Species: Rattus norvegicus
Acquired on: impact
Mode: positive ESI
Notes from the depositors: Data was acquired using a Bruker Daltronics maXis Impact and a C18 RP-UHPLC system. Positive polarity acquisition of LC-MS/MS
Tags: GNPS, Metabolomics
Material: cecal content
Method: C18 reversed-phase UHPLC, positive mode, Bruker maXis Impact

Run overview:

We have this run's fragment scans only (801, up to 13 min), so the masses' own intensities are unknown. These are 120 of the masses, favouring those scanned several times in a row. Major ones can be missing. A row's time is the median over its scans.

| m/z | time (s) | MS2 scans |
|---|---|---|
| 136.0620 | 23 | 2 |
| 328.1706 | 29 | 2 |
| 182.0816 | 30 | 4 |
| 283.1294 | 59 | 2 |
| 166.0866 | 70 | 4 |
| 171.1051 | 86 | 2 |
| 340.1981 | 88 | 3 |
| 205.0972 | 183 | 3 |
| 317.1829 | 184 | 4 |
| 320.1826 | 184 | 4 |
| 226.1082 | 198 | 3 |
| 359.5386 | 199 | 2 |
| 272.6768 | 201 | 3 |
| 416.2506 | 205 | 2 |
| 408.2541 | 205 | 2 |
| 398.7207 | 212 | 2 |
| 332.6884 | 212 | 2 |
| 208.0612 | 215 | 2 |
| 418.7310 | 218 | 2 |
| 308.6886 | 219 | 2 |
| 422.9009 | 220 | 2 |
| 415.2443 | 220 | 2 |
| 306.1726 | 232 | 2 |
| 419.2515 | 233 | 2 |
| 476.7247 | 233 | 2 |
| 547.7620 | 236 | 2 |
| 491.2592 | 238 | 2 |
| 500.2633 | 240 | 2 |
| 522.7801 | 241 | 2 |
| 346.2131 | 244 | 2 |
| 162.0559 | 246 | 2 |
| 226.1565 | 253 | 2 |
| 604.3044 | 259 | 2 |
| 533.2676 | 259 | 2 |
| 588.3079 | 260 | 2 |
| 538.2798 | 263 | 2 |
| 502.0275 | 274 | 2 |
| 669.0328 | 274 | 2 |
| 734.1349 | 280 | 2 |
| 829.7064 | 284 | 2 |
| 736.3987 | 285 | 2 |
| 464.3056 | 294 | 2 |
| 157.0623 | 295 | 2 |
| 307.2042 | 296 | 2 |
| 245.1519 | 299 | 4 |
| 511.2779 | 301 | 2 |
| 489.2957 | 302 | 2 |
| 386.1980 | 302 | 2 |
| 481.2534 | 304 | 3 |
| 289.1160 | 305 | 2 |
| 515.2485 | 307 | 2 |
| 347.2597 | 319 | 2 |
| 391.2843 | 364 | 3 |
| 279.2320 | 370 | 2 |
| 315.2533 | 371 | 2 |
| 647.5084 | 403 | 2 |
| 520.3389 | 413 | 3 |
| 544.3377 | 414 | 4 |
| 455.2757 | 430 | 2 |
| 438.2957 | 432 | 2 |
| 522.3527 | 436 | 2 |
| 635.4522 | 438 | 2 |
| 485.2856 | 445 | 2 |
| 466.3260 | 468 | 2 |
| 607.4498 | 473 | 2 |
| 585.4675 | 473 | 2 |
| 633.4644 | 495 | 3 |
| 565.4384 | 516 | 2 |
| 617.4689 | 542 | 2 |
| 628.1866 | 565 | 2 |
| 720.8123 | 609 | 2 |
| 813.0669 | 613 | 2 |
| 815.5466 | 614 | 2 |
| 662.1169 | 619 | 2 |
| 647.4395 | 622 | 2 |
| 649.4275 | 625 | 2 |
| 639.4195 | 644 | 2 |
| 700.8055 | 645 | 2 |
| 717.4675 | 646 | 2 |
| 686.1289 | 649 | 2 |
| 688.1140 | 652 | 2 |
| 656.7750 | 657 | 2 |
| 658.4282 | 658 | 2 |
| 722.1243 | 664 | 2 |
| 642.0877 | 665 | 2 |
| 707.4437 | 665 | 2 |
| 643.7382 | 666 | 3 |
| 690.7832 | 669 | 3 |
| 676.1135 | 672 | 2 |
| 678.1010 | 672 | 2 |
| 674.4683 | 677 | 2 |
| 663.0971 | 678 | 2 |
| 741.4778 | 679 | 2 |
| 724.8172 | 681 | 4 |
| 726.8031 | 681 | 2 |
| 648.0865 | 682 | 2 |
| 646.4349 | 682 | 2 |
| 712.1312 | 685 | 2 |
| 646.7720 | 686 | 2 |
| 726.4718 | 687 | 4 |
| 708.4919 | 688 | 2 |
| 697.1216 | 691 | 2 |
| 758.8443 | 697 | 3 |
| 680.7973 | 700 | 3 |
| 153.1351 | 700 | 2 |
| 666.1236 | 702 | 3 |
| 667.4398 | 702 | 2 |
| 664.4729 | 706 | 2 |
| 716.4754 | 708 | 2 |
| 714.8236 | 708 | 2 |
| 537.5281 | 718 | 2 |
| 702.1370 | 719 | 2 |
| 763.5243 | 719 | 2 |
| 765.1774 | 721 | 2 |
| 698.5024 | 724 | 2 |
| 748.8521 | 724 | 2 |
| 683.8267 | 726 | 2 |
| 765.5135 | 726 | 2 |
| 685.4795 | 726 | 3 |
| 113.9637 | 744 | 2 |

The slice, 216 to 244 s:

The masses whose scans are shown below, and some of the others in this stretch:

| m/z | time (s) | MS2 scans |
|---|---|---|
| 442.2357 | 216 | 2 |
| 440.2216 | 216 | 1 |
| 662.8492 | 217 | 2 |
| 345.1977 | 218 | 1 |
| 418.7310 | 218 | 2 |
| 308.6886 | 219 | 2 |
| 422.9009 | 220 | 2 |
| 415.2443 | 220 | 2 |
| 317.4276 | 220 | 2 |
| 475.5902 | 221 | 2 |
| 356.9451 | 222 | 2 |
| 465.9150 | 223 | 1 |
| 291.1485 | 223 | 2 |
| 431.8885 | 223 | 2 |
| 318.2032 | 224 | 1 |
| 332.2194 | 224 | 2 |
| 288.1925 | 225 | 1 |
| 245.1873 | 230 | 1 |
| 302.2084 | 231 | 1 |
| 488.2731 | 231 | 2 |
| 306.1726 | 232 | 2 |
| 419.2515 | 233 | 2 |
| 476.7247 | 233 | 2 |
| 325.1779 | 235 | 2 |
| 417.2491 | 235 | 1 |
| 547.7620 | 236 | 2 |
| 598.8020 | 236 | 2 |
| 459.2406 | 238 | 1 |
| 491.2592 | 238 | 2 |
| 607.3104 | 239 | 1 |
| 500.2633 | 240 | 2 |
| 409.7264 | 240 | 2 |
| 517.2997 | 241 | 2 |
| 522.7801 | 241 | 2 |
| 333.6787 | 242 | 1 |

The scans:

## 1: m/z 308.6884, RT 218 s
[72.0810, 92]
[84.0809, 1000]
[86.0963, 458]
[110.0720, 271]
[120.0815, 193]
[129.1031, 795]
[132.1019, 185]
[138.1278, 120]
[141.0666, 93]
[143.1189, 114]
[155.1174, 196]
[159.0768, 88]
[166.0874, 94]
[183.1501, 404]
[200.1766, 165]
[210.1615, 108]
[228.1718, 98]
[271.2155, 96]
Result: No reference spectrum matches. No formula scored well. Low-mass fragments fit 86.0963 C5H12N+, 84.0809 C5H10N+, 72.0810 C4H10N+. Possible markers: 86.0963 (leucine or isoleucine immonium), 84.0809 (lysine or pipecolate immonium).

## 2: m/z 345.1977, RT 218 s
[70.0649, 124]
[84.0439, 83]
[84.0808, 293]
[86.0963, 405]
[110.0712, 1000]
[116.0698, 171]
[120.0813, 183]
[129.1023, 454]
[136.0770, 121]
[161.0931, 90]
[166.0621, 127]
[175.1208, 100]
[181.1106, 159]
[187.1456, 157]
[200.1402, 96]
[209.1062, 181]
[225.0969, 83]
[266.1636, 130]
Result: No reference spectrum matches. No formula scored well. Low-mass fragments fit 116.0698 C5H10NO2+, 86.0963 C5H12N+, 84.0808 C5H10N+, 70.0649 C4H8N+. Possible markers: 86.0963 (leucine or isoleucine immonium), 84.0808 (lysine or pipecolate immonium).

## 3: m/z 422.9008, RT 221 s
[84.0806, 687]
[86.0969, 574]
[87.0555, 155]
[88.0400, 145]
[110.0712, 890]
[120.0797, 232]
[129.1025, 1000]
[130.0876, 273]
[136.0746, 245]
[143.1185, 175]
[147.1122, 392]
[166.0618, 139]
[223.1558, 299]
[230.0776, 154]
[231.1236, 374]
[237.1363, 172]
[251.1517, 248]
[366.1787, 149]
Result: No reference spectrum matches. No formula scored well. Low-mass fragments fit 88.0400 C3H6NO2+, 87.0555 C3H7N2O+, 86.0969 C5H12N+, 84.0806 C5H10N+. Possible markers: 84.0806 (lysine or pipecolate immonium).

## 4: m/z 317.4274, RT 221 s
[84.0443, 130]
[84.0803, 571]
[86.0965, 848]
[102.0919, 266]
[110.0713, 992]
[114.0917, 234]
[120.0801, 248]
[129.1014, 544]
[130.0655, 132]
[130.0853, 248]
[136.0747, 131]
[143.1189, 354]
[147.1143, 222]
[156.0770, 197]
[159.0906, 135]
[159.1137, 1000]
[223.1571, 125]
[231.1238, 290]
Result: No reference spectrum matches. No formula scored well. Low-mass fragments fit 86.0965 C5H12N+, 84.0803 C5H10N+. Possible markers: 86.0965 (leucine or isoleucine immonium), 84.0803 (lysine or pipecolate immonium).

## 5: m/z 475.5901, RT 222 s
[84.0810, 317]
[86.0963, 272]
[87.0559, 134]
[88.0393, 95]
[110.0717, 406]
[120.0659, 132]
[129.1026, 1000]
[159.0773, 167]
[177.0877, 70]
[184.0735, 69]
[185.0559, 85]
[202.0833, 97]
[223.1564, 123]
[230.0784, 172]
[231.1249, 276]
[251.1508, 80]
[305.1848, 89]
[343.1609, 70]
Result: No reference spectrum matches. No formula scored well. Low-mass fragments fit 88.0393 C3H6NO2+, 87.0559 C3H7N2O+, 86.0963 C5H12N+, 84.0810 C5H10N+. Possible markers: 84.0810 (lysine or pipecolate immonium).

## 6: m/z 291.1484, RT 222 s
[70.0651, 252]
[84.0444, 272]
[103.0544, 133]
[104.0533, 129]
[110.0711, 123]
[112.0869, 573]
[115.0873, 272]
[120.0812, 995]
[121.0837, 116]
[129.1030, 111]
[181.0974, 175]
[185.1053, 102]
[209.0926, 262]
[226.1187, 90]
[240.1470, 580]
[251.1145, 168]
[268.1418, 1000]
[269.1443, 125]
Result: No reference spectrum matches. No formula scored well. Low-mass fragments fit 115.0873 C5H11N2O+, 70.0651 C4H8N+. Possible markers: 70.0651 (proline immonium).

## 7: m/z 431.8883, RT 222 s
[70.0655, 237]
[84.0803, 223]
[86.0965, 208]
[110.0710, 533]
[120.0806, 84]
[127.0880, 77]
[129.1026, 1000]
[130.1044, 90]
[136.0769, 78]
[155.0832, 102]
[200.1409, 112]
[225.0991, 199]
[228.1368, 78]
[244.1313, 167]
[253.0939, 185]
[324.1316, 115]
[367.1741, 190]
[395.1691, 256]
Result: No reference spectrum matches. No formula scored well. Low-mass fragments fit 127.0880 C6H11N2O+, 86.0965 C5H12N+, 84.0803 C5H10N+, 70.0655 C4H8N+. Possible markers: 86.0965 (leucine or isoleucine immonium), 84.0803 (lysine or pipecolate immonium), 70.0655 (proline immonium).

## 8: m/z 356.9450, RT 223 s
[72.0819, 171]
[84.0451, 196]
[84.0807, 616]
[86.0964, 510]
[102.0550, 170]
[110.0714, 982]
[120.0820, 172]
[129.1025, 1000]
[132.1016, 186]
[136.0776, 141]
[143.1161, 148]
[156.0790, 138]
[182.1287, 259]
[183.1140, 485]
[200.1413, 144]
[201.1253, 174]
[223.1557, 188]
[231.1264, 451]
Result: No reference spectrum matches. No formula scored well. Low-mass fragments fit 102.0550 C4H8NO2+, 86.0964 C5H12N+, 84.0807 C5H10N+, 84.0451 C4H6NO+, 72.0819 C4H10N+. Possible markers: 86.0964 (leucine or isoleucine immonium), 84.0807 (lysine or pipecolate immonium), 84.0451 (glutamate or glutamine fragment).

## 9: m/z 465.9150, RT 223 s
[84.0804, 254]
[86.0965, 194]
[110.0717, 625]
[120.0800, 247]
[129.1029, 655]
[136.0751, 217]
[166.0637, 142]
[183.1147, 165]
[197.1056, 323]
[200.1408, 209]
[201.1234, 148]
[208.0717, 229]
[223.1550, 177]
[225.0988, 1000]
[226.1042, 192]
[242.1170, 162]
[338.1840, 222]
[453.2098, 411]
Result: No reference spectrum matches. No formula scored well. Low-mass fragments fit 86.0965 C5H12N+, 84.0804 C5H10N+. Possible markers: 86.0965 (leucine or isoleucine immonium), 84.0804 (lysine or pipecolate immonium).

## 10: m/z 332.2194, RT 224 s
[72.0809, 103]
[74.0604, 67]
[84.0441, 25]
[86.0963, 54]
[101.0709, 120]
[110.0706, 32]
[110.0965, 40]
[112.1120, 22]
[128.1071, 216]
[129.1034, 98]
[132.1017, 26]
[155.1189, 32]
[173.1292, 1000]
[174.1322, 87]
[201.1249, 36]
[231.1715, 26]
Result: C15H30N3O5+; most likely C15H29N3O5 as [M+H]+. No structure assigned. (p = 0.99). Class: Carboxylic acids and derivatives.
Annotated peaks: m/z 72.0809 C4H10N+; m/z 74.0604 C3H8NO+; m/z 86.0963 C5H12N+; m/z 101.0709 C4H9N2O+; m/z 128.1071 C7H14NO+; m/z 129.1034 C6H13N2O+; m/z 173.1292 C8H17N2O2+
Ranked candidates for C15H29N3O5 [M+H]+: Thr-Val-Ile, CCC(C)C(NC(=O)C(NC(=O)C(N)C(C)O)C(C)C)C(=O)O, p=0.19; Thr-Val-Leu, CC(C)CC(NC(=O)C(NC(=O)C(N)C(C)O)C(C)C)C(=O)O, p=0.17; something else, p=0.64

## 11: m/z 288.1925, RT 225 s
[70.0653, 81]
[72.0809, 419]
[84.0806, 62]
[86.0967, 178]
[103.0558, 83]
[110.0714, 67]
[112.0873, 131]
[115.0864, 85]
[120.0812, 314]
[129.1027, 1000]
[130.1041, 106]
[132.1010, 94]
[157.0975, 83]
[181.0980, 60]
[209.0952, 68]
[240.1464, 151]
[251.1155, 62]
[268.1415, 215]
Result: Ion formula probably C13H26N3O4+. (p = 0.52). Class: Carboxylic acids and derivatives.
Annotated peaks: m/z 70.0653 C4H8N+; m/z 72.0809 C4H10N+; m/z 84.0806 C5H10N+; m/z 86.0967 C5H12N+; m/z 103.0558 C8H7+; m/z 110.0714 C5H8N3+; m/z 112.0873 C5H10N3+; m/z 115.0864 C5H11N2O+; m/z 120.0812 C8H10N+; m/z 129.1027 C6H13N2O+; m/z 132.1010 C6H14NO2+; m/z 157.0975 C7H13N2O2+
Ranked candidates for C13H25N3O4 [M+H]+: Gly-Val-Ile, CCC(C)C(NC(=O)C(NC(=O)CN)C(C)C)C(=O)O, p=0.15; Gly-Val-Leu, CC(C)CC(NC(=O)C(NC(=O)CN)C(C)C)C(=O)O, p=0.07; Val-Gly-Ile, CCC(C)C(NC(=O)CNC(=O)C(N)C(C)C)C(=O)O, p=0.04; something else, p=0.74

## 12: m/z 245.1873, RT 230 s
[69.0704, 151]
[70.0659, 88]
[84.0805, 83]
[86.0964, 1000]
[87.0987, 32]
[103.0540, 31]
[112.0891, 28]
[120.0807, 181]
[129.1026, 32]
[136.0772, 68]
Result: [M+H]+ of C12H24N2O3; a weak lead is H-Leu-Ile-OH, CCC(C)C(NC(=O)C(N)CC(C)C)C(=O)O or something close to it. (p = 0.56). Class: Carboxylic acids and derivatives.
Annotated peaks: m/z 69.0704 C5H9+; m/z 70.0659 C4H8N+; m/z 84.0805 C5H10N+; m/z 86.0964 C5H12N+; m/z 120.0807 C8H10N+

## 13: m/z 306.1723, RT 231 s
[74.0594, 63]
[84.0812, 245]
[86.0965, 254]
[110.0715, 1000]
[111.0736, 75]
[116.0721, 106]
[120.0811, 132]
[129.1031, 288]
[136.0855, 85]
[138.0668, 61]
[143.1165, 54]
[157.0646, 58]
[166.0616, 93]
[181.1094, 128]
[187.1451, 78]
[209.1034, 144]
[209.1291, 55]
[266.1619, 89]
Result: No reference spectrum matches. No formula scored well. Low-mass fragments fit 116.0721 C5H10NO2+, 86.0965 C5H12N+, 84.0812 C5H10N+, 74.0594 C3H8NO+. Possible markers: 86.0965 (leucine or isoleucine immonium), 84.0812 (lysine or pipecolate immonium).

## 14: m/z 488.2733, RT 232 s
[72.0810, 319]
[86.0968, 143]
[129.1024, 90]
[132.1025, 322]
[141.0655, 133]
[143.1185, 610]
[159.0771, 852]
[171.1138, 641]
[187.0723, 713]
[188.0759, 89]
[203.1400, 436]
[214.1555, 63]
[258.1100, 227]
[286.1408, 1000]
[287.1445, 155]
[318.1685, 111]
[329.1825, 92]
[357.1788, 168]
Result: C21H38N5O8+; most likely C21H37N5O8 as [M+H]+. No structure assigned. (p = 0.94). Class: Carboxylic acids and derivatives.
Annotated peaks: m/z 72.0810 C4H10N+; m/z 86.0968 C5H12N+; m/z 129.1024 C6H13N2O+; m/z 132.1025 C6H14NO2+; m/z 141.0655 C6H9N2O2+; m/z 143.1185 C7H15N2O+; m/z 159.0771 C6H11N2O3+; m/z 171.1138 C8H15N2O2+; m/z 187.0723 C7H11N2O4+; m/z 203.1400 C9H19N2O3+; m/z 214.1555 C10H20N3O2+; m/z 286.1408 C12H20N3O5+
Ranked candidates for C21H37N5O8 [M+H]+: CC(C)CC(NC(=O)C(C)NC(=O)C(CC(=O)O)NC(=O)C(C)NC(=O)C(N)C(C)C)C(=O)O (in silico), p=0.10; something else, p=0.90

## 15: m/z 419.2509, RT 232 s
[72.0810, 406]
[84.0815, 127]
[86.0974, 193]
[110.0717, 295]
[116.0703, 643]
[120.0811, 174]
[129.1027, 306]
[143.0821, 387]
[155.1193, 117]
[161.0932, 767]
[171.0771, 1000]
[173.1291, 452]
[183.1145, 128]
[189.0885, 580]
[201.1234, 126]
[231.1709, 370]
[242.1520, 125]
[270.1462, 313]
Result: [M+H]+ of C18H34N4O7; a weak lead is CC(C)CC(NC(=O)C(NC(=O)C(NC(=O)C(N)CO)C(C)O)C(C)C)C(=O)O or something close to it. (p = 0.51). Class: Carboxylic acids and derivatives.
Annotated peaks: m/z 72.0810 C4H10N+; m/z 84.0815 C5H10N+; m/z 86.0974 C5H12N+; m/z 110.0717 C5H8N3+; m/z 116.0703 C5H10NO2+; m/z 120.0811 C8H10N+; m/z 129.1027 C6H13N2O+; m/z 143.0821 C6H11N2O2+; m/z 155.1193 C8H15N2O+; m/z 161.0932 C6H13N2O3+; m/z 171.0771 C7H11N2O3+; m/z 173.1291 C8H17N2O2+; m/z 201.1234 C9H17N2O3+; m/z 231.1709 C11H23N2O3+
Ranked candidates for C18H34N4O7 [M+H]+: CC(C)CC(NC(=O)C(NC(=O)C(NC(=O)C(N)CO)C(C)O)C(C)C)C(=O)O, p=0.22; CCC(C)C(NC(=O)C(NC(=O)C(NC(=O)C(N)CO)C(C)O)C(C)C)C(=O)O (in silico), p=0.04; something else, p=0.74

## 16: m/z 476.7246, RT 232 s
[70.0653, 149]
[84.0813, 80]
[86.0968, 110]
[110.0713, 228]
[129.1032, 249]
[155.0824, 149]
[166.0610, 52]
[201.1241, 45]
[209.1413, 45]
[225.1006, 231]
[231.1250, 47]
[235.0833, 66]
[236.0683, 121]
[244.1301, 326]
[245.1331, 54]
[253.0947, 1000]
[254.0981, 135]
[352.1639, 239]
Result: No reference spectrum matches. No formula scored well. Low-mass fragments fit 86.0968 C5H12N+, 84.0813 C5H10N+, 70.0653 C4H8N+.

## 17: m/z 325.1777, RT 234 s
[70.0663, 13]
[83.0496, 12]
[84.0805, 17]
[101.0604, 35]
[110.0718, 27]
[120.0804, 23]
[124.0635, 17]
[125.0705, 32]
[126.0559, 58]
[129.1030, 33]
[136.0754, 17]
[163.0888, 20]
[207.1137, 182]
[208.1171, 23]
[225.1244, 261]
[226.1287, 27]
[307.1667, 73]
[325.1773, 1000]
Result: Ion formula probably C16H25N2O5+. A better scan would help confirm this. (p = 0.51).
Annotated peaks: m/z 70.0663 C4H8N+; m/z 83.0496 C5H7O+; m/z 84.0805 C5H10N+; m/z 101.0604 C5H9O2+; m/z 120.0804 C8H10N+; m/z 125.0705 C6H9N2O+; m/z 126.0559 C6H8NO2+; m/z 129.1030 C6H13N2O+; m/z 136.0754 C8H10NO+; m/z 207.1137 C11H15N2O2+; m/z 225.1244 C11H17N2O3+; m/z 307.1667 C16H23N2O4+; m/z 325.1773 precursor

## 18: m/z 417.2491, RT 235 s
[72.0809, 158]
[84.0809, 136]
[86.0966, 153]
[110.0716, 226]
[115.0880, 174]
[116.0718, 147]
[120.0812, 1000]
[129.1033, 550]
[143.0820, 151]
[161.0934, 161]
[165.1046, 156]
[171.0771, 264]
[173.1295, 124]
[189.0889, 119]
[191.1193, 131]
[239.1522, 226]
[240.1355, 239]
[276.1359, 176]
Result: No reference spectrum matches. No formula scored well. Low-mass fragments fit 116.0718 C5H10NO2+, 115.0880 C5H11N2O+, 86.0966 C5H12N+, 84.0809 C5H10N+, 72.0809 C4H10N+. Possible markers: 86.0966 (leucine or isoleucine immonium).

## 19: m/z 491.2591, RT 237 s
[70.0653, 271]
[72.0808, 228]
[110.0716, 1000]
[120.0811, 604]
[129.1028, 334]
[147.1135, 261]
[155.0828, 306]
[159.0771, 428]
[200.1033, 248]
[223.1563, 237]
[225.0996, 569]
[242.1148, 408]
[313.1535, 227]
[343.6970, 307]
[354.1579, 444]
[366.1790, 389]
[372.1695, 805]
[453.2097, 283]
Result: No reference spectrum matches. No formula scored well. Low-mass fragments fit 72.0808 C4H10N+, 70.0653 C4H8N+. Possible markers: 70.0653 (proline immonium).

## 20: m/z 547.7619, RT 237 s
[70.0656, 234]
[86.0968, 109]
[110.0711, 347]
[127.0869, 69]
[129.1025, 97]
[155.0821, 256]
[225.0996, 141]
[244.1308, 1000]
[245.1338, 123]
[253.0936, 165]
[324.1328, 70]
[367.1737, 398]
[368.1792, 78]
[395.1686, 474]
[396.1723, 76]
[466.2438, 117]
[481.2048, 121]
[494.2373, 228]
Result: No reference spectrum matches. No formula scored well. Low-mass fragments fit 86.0968 C5H12N+, 70.0656 C4H8N+. Possible markers: 70.0656 (proline immonium).

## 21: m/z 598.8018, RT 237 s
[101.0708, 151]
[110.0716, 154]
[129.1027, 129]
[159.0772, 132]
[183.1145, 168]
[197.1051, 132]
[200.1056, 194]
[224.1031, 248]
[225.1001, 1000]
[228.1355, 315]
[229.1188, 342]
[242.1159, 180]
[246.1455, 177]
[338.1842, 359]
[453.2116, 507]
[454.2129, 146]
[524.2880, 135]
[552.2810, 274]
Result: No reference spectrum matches. No formula scored well. Low-mass fragments fit 101.0708 C4H9N2O+.

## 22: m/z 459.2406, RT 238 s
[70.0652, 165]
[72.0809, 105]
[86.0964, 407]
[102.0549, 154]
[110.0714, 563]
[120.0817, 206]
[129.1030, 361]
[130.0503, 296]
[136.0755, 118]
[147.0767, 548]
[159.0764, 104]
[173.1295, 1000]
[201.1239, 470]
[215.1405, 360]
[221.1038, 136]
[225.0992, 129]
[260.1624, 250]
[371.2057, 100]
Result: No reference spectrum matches. No formula scored well. Low-mass fragments fit 102.0549 C4H8NO2+, 86.0964 C5H12N+, 72.0809 C4H10N+, 70.0652 C4H8N+. Possible markers: 86.0964 (leucine or isoleucine immonium), 70.0652 (proline immonium).

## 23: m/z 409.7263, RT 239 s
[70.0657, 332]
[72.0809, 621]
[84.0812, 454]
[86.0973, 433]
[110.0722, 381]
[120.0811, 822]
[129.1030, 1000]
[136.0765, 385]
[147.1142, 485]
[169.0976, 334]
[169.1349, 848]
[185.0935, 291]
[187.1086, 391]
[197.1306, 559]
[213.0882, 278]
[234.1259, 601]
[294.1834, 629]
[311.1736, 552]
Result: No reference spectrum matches. No formula scored well. Low-mass fragments fit 86.0973 C5H12N+, 84.0812 C5H10N+, 72.0809 C4H10N+, 70.0657 C4H8N+. Possible markers: 86.0973 (leucine or isoleucine immonium), 84.0812 (lysine or pipecolate immonium), 70.0657 (proline immonium).

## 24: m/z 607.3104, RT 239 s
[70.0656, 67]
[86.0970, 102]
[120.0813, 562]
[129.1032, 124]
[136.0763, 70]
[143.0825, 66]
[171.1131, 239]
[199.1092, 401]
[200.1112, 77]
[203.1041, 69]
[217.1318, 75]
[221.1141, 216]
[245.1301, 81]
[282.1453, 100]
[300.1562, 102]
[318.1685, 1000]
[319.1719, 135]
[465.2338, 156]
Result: C28H43N6O9+; most likely C28H42N6O9 as [M+H]+. No structure assigned. (p = 0.84).
Annotated peaks: m/z 70.0656 C4H8N+; m/z 86.0970 C5H12N+; m/z 120.0813 C8H10N+; m/z 129.1032 C6H13N2O+; m/z 136.0763 C8H10NO+; m/z 143.0825 C6H11N2O2+; m/z 171.1131 C8H15N2O2+
Ranked candidates for C28H42N6O9 [M+H]+: CC(N)C(=O)NC(C)C(=O)NC(Cc1ccccc1)C(=O)N1CCCC1C(=O)NC(C(=O)NC(C(=O)O)C(C)O)C(C)O (in silico), p=0.18; something else, p=0.82

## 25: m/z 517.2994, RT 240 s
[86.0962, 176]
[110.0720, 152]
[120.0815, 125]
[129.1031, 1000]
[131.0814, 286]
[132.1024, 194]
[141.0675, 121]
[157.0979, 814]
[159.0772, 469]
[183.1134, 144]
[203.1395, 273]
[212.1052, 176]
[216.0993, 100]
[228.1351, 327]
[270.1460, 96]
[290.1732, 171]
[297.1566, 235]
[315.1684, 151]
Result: Ion formula probably C22H41N6O8+. (p = 0.66).
Annotated peaks: m/z 86.0962 C5H12N+; m/z 110.0720 C5H8N3+; m/z 120.0815 C8H10N+; m/z 129.1031 C6H13N2O+; m/z 131.0814 C5H11N2O2+; m/z 132.1024 C6H14NO2+; m/z 141.0675 C6H9N2O2+; m/z 157.0979 C7H13N2O2+; m/z 159.0772 C6H11N2O3+; m/z 183.1134 C9H15N2O2+; m/z 203.1395 C9H19N2O3+; m/z 228.1351 C10H18N3O3+; m/z 315.1684 C13H23N4O5+

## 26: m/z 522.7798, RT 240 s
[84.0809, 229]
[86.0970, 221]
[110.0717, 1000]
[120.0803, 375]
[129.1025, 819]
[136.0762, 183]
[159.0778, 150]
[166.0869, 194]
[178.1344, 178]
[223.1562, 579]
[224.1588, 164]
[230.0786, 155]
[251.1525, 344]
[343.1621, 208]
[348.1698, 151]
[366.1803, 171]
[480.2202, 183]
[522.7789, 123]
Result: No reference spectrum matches. No formula scored well. Low-mass fragments fit 86.0970 C5H12N+, 84.0809 C5H10N+. Possible markers: 86.0970 (leucine or isoleucine immonium), 84.0809 (lysine or pipecolate immonium).

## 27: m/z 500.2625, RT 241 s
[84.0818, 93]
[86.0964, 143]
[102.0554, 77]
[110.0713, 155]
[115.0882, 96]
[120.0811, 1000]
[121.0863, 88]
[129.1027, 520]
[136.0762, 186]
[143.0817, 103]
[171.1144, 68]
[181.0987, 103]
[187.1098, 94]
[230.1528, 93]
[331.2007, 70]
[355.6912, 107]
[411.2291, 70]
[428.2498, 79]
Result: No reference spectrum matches. No formula scored well. Low-mass fragments fit 115.0882 C5H11N2O+, 102.0554 C4H8NO2+, 86.0964 C5H12N+, 84.0818 C5H10N+.

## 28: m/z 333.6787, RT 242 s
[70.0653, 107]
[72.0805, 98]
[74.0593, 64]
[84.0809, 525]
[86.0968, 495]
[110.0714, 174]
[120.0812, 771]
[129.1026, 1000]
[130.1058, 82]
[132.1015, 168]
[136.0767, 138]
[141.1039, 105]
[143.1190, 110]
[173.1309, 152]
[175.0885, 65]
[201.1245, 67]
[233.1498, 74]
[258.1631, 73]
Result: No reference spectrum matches. No formula scored well. Low-mass fragments fit 86.0968 C5H12N+, 84.0809 C5H10N+, 74.0593 C3H8NO+, 72.0805 C4H10N+, 70.0653 C4H8N+. Possible markers: 86.0968 (leucine or isoleucine immonium), 84.0809 (lysine or pipecolate immonium).

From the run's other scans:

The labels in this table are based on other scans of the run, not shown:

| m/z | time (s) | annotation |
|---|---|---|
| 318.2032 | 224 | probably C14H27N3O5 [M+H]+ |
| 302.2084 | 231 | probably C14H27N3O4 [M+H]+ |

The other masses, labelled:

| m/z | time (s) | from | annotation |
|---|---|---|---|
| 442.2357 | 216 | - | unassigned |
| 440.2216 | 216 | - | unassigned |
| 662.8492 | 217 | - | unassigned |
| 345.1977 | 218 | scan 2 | unassigned |
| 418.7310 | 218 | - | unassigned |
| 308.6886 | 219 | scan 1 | unassigned |
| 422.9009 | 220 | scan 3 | unassigned |
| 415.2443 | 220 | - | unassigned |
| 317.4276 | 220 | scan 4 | unassigned |
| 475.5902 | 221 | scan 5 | unassigned |
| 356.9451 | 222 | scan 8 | unassigned |
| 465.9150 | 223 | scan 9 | unassigned |
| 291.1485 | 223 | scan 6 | unassigned |
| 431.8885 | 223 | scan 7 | unassigned |
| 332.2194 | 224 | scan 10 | probably C15H29N3O5 [M+H]+ |
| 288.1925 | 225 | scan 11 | tentatively C13H26N3O4+ |
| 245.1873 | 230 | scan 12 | tentatively H-Leu-Ile-OH or an isomer, C12H24N2O3 [M+H]+ |
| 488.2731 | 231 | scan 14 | probably C21H37N5O8 [M+H]+ |
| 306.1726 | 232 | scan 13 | unassigned |
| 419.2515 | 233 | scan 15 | tentatively CC(C)CC(NC(=O)C(NC(=O)C(NC(=O)C(N)CO)C(C)O)C(C)C)C(=O)O or an isomer, C18H34N4O7 [M+H]+ |
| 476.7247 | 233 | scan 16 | unassigned |
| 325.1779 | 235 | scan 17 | tentatively C16H25N2O5+ |
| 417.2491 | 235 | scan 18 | unassigned |
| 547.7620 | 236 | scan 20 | unassigned |
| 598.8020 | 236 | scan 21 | unassigned |
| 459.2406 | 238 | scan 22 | unassigned |
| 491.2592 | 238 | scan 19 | unassigned |
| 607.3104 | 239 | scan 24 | probably C28H42N6O9 [M+H]+ |
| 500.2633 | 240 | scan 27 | unassigned |
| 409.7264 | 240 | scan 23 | unassigned |
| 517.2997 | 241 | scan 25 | tentatively C22H41N6O8+ |
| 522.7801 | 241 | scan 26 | unassigned |
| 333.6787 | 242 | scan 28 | unassigned |